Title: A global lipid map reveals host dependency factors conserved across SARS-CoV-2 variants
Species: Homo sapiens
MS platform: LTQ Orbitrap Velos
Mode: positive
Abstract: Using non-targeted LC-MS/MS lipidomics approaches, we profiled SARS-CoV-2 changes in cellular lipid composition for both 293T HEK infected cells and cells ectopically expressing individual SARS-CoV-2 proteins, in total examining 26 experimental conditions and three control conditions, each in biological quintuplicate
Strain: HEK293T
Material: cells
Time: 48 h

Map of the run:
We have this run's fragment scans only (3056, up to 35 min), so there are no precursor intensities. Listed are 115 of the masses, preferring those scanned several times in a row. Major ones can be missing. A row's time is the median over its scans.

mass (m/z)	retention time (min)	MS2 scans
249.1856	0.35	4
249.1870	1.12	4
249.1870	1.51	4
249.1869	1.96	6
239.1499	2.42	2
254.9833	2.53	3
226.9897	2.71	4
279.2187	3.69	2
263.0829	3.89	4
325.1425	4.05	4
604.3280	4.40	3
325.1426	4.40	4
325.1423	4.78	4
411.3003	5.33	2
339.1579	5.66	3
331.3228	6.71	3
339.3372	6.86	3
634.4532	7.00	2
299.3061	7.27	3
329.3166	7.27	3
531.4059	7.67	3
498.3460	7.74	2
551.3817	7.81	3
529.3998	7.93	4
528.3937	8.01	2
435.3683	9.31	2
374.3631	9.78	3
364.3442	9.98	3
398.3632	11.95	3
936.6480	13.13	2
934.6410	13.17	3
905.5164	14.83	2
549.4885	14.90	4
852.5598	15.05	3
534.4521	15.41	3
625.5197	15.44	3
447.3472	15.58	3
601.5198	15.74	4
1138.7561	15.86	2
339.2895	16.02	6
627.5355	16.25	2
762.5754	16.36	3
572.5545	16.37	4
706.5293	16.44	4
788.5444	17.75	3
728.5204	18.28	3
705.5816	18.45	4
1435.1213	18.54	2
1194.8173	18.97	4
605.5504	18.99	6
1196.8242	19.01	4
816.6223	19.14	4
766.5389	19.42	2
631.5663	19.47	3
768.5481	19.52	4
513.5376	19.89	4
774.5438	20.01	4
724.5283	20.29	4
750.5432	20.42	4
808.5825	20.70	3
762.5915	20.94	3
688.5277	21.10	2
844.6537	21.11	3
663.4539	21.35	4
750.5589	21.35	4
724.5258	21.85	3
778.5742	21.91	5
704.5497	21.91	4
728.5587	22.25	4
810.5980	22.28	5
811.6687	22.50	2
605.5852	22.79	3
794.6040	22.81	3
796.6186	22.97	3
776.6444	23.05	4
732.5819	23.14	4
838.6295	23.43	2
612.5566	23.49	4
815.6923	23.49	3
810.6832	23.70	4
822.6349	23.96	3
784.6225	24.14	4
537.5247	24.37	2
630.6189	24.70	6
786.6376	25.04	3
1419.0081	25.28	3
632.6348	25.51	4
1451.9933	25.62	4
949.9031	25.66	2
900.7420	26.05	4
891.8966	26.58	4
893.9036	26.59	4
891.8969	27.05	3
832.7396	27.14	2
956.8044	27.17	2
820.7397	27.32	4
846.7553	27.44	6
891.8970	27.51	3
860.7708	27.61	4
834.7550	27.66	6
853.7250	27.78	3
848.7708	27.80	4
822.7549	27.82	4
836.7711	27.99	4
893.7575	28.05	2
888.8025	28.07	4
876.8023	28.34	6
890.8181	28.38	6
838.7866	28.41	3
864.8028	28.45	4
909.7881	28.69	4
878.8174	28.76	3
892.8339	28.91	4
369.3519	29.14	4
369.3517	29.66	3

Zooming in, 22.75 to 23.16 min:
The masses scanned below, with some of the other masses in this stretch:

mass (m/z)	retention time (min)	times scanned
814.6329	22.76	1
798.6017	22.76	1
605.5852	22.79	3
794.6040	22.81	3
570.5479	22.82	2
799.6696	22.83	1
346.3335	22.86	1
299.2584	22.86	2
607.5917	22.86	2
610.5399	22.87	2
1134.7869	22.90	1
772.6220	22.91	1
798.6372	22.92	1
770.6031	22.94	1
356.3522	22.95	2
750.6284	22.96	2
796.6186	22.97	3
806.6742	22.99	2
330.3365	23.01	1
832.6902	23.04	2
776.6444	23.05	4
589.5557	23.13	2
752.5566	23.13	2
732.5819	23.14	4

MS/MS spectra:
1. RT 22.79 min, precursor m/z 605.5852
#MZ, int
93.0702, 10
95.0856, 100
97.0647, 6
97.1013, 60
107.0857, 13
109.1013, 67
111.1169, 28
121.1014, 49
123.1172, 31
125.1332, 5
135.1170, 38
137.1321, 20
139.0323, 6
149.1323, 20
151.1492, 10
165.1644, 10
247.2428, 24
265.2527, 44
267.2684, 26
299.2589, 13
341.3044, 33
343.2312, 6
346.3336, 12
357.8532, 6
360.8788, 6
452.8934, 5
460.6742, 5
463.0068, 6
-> Reads as inorganic or metal-containing ion. This scan alone may not settle the call. Confidence 0.78.

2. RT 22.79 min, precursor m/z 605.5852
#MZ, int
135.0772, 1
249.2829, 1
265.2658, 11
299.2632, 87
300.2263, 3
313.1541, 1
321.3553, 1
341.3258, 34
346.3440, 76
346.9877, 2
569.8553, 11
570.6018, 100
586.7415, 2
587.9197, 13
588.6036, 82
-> Reads as inorganic or metal-containing ion. This scan alone may not settle the call. Confidence 0.78.

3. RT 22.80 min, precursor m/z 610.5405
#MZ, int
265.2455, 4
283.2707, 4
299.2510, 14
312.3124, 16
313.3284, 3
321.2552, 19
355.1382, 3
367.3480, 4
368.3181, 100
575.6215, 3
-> Best ion formula, uncertain: C37H72NO5+. This scan alone may not settle the call.

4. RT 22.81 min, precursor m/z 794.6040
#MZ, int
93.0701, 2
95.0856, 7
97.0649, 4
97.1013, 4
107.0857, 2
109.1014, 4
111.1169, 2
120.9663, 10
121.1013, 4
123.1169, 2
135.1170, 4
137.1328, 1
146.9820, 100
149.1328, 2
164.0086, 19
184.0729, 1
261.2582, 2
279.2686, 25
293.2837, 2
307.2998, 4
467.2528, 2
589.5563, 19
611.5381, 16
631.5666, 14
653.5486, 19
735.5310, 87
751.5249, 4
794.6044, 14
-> Tentatively the lipid PC O-36:2 (C44H86NO7P, [M+Na]+). Confidence 0.63.
Annotated peaks:
  95.0856: C7H11+
  109.1014: C8H13+
  121.1013: C9H13+
  135.1170: C10H15+
  146.9820: C2H5NaO4P+
  164.0086: C2H8NNaO4P+
  279.2686: C19H35O+
  307.2998: C21H39O+
  589.5563: C39H73O3+
  611.5381: C39H72NaO3+ loss of C5H14NO4P
  631.5666: C41H75O4+
  735.5310: C41H77NaO7P+ loss of C3H9N
  794.6044: C44H86NNaO7P+ precursor

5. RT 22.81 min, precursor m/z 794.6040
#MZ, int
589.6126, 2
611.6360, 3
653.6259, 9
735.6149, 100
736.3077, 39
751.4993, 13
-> The ion is C44H86NNaO7P+. This scan alone may not settle the call.

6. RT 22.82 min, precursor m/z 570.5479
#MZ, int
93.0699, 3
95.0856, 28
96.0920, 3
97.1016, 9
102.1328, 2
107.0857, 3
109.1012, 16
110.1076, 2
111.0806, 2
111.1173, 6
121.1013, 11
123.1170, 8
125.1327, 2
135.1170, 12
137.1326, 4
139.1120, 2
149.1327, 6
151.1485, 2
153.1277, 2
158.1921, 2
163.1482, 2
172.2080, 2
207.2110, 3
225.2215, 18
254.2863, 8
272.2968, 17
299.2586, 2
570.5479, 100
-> Fragments with one fitting formula: 163.1482 C12H19+, 153.1277 C10H17O+, 151.1485 C11H19+, 149.1327 C11H17+, 139.1120 C9H15O+, 137.1326 C10H17+, 135.1170 C10H15+, 125.1327 C9H17+, 123.1170 C9H15+, 121.1013 C9H13+, 111.1173 C8H15+, 111.0806 C7H11O+, 109.1012 C8H13+, 107.0857 C8H11+, 97.1016 C7H13+, 95.0856 C7H11+, 93.0699 C7H9+.

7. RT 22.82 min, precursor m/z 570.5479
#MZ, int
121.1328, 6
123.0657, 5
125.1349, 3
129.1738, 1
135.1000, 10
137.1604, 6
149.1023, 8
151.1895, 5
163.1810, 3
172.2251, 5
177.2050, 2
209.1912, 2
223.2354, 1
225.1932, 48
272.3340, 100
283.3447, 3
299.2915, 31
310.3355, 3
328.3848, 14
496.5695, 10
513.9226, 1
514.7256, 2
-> Best ion formula, uncertain: C35H72NO4+. This scan alone may not settle the call. Much of the strong signal is not assigned to this ion.

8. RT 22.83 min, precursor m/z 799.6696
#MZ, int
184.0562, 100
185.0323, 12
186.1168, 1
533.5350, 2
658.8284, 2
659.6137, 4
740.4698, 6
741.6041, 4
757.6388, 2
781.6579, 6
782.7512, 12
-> The ion is C46H92N2O6P+. This scan alone may not settle the call. Much of the strong signal is not assigned to this ion.

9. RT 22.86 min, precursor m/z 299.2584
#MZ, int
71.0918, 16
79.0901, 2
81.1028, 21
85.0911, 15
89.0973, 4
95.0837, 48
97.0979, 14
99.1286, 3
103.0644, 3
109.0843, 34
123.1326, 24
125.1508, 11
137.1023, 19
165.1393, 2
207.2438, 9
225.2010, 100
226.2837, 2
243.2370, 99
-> The ion is C18H35O3+. This scan alone may not settle the call. Much of the strong signal is not assigned to this ion.

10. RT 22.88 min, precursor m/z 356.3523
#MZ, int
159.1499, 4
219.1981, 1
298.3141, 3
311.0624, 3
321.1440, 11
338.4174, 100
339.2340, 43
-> The ion is C22H46NO2+. Much of the strong signal is not assigned to this ion.

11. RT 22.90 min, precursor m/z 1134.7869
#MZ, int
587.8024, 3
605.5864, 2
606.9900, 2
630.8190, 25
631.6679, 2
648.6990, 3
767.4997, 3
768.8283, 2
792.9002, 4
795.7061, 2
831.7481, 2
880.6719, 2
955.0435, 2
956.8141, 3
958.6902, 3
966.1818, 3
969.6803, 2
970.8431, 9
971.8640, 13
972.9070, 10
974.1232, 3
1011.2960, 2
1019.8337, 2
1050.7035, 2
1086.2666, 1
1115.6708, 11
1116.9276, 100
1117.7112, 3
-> Best ion formula, uncertain: C60H112NO18+. This scan alone may not settle the call.

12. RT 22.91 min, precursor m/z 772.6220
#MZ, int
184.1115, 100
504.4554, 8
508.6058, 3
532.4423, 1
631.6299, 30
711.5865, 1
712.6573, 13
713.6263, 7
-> Probably PC O-36:2, C44H86NO7P, as [M+H]+. This scan alone may not settle the call. Confidence 0.76.
Annotated peaks:
  184.1115: C13H14N+
  504.4554: C29H63NO3P+

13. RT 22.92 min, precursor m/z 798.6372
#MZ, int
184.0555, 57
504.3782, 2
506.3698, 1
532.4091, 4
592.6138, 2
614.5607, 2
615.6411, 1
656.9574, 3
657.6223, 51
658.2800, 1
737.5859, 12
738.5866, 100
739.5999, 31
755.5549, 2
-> Best ion formula, uncertain: C46H89NO7P+.

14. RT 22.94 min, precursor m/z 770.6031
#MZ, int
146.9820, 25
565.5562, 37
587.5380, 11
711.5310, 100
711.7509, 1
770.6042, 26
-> C42H86NNaO7P+; most likely C42H86NO7P as [M+Na]+. No structure assigned. Confidence 0.87.
Annotated peaks:
  146.9820: C2H5NaO4P+
  565.5562: C37H73O3+
  587.5380: C37H72NaO3+ loss of C5H14NO4P
  711.5310: C39H77NaO7P+ loss of C3H9N
  770.6042: C42H86NNaO7P+ precursor

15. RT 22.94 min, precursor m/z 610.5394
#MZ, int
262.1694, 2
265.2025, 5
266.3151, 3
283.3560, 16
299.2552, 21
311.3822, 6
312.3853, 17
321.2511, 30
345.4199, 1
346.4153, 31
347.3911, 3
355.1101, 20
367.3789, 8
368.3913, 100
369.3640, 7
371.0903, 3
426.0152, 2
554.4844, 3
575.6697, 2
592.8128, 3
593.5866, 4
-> The ion is C37H72NO5+. This scan alone may not settle the call.

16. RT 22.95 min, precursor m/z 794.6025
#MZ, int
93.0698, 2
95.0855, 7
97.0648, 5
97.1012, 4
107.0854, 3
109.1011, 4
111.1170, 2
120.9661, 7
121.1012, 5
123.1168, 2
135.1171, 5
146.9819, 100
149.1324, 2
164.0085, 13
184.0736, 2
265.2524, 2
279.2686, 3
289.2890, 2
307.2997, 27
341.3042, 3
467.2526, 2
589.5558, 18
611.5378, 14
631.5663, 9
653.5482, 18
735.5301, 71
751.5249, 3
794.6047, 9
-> Tentatively the lipid PC O-36:2 (C44H86NO7P, [M+Na]+). Confidence 0.64.
Annotated peaks:
  95.0855: C7H11+
  97.0648: C6H9O+
  97.1012: C7H13+
  109.1011: C8H13+
  121.1012: C9H13+
  135.1171: C10H15+
  146.9819: C2H5NaO4P+
  164.0085: C2H8NNaO4P+
  307.2997: C21H39O+
  589.5558: C39H73O3+
  611.5378: C39H72NaO3+ loss of C5H14NO4P
  735.5301: C41H77NaO7P+ loss of C3H9N
  794.6047: C44H86NNaO7P+ precursor

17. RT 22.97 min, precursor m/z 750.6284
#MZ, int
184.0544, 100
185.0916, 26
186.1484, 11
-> Best ion formula, uncertain: C42H87NO7P+. The selected precursor is its M+2 isotope peak.

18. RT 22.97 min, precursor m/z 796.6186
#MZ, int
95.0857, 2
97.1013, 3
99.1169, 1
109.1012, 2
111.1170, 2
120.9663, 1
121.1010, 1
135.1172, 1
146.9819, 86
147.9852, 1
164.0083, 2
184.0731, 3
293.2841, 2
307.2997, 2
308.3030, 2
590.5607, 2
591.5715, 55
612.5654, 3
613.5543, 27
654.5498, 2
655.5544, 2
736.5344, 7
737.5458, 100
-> Best ion formula, uncertain: C44H88NNaO7P+. Confidence 0.80.
Annotated peaks:
  146.9819: C2H5NaO4P+
  591.5715: C39H75O3+
  737.5458: C41H79NaO7P+ loss of C3H9N

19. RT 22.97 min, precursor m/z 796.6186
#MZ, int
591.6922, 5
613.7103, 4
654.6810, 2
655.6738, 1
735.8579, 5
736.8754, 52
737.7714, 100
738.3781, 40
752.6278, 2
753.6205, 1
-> Best ion formula, uncertain: C44H88NNaO7P+. This scan alone may not settle the call. Much of the strong signal is not assigned to this ion.

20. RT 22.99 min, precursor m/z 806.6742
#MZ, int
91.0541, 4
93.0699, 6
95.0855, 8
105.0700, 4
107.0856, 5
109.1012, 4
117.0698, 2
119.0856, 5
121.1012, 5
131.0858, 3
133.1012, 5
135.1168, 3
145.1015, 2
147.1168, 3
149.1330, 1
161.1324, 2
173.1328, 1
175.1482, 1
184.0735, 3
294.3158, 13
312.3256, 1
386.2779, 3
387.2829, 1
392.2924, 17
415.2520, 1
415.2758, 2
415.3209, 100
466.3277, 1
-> Fragments with one fitting formula: 121.1012 C9H13+, 107.0856 C8H11+, 95.0855 C7H11+, 93.0699 C7H9+.

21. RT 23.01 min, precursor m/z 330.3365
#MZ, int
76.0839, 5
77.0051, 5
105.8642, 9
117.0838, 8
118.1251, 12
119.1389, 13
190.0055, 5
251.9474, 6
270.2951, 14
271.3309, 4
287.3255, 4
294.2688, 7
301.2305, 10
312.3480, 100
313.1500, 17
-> Best ion formula, uncertain: C20H44NO2+. Much of the strong signal is not assigned to this ion.

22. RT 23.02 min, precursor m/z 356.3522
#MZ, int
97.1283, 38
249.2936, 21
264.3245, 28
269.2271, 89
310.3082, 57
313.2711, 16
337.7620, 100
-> Best ion formula, uncertain: C22H46NO2+. Much of the strong signal is not assigned to this ion.

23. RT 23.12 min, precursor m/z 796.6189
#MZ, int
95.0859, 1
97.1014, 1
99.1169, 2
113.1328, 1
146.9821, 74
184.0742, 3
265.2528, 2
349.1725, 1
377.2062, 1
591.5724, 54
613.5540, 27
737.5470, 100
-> Best ion formula, uncertain: C44H88NNaO7P+. Confidence 0.80. Class: Glycerophospholipids.
Annotated peaks:
  146.9821: C2H5NaO4P+
  591.5724: C39H75O3+
  737.5470: C41H79NaO7P+ loss of C3H9N

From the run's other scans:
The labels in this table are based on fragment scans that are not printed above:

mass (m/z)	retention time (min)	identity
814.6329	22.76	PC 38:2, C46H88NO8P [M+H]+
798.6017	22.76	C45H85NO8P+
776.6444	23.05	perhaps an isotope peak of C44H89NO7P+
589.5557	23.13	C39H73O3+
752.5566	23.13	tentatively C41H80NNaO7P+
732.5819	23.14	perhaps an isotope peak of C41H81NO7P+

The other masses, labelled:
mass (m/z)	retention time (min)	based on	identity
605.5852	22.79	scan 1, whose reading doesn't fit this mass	unknown
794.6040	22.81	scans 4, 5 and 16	tentatively PC O-36:2, C44H86NO7P [M+Na]+
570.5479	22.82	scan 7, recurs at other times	tentatively C35H72NO4+ (the spectrum may be mixed) (perhaps background, or a peak's tail)
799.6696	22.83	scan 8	probably C46H92N2O6P+ (the spectrum may be mixed)
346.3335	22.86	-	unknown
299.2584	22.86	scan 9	probably C18H35O3+ (the spectrum may be mixed)
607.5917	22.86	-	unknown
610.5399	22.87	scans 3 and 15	tentatively C37H72NO5+
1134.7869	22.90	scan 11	tentatively C60H112NO18+
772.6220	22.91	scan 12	likely PC O-36:2, C44H86NO7P [M+H]+
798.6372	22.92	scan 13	tentatively C46H89NO7P+
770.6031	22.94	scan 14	probably C42H86NO7P [M+Na]+
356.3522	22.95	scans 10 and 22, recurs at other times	probably C22H46NO2+ (the spectrum may be mixed) (perhaps background, or a peak's tail)
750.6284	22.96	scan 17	perhaps an isotope peak of C42H87NO7P+
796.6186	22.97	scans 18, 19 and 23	tentatively C44H88NNaO7P+
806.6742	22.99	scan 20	unknown
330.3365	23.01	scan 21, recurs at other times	tentatively C20H44NO2+ (the spectrum may be mixed) (perhaps background, or a peak's tail)
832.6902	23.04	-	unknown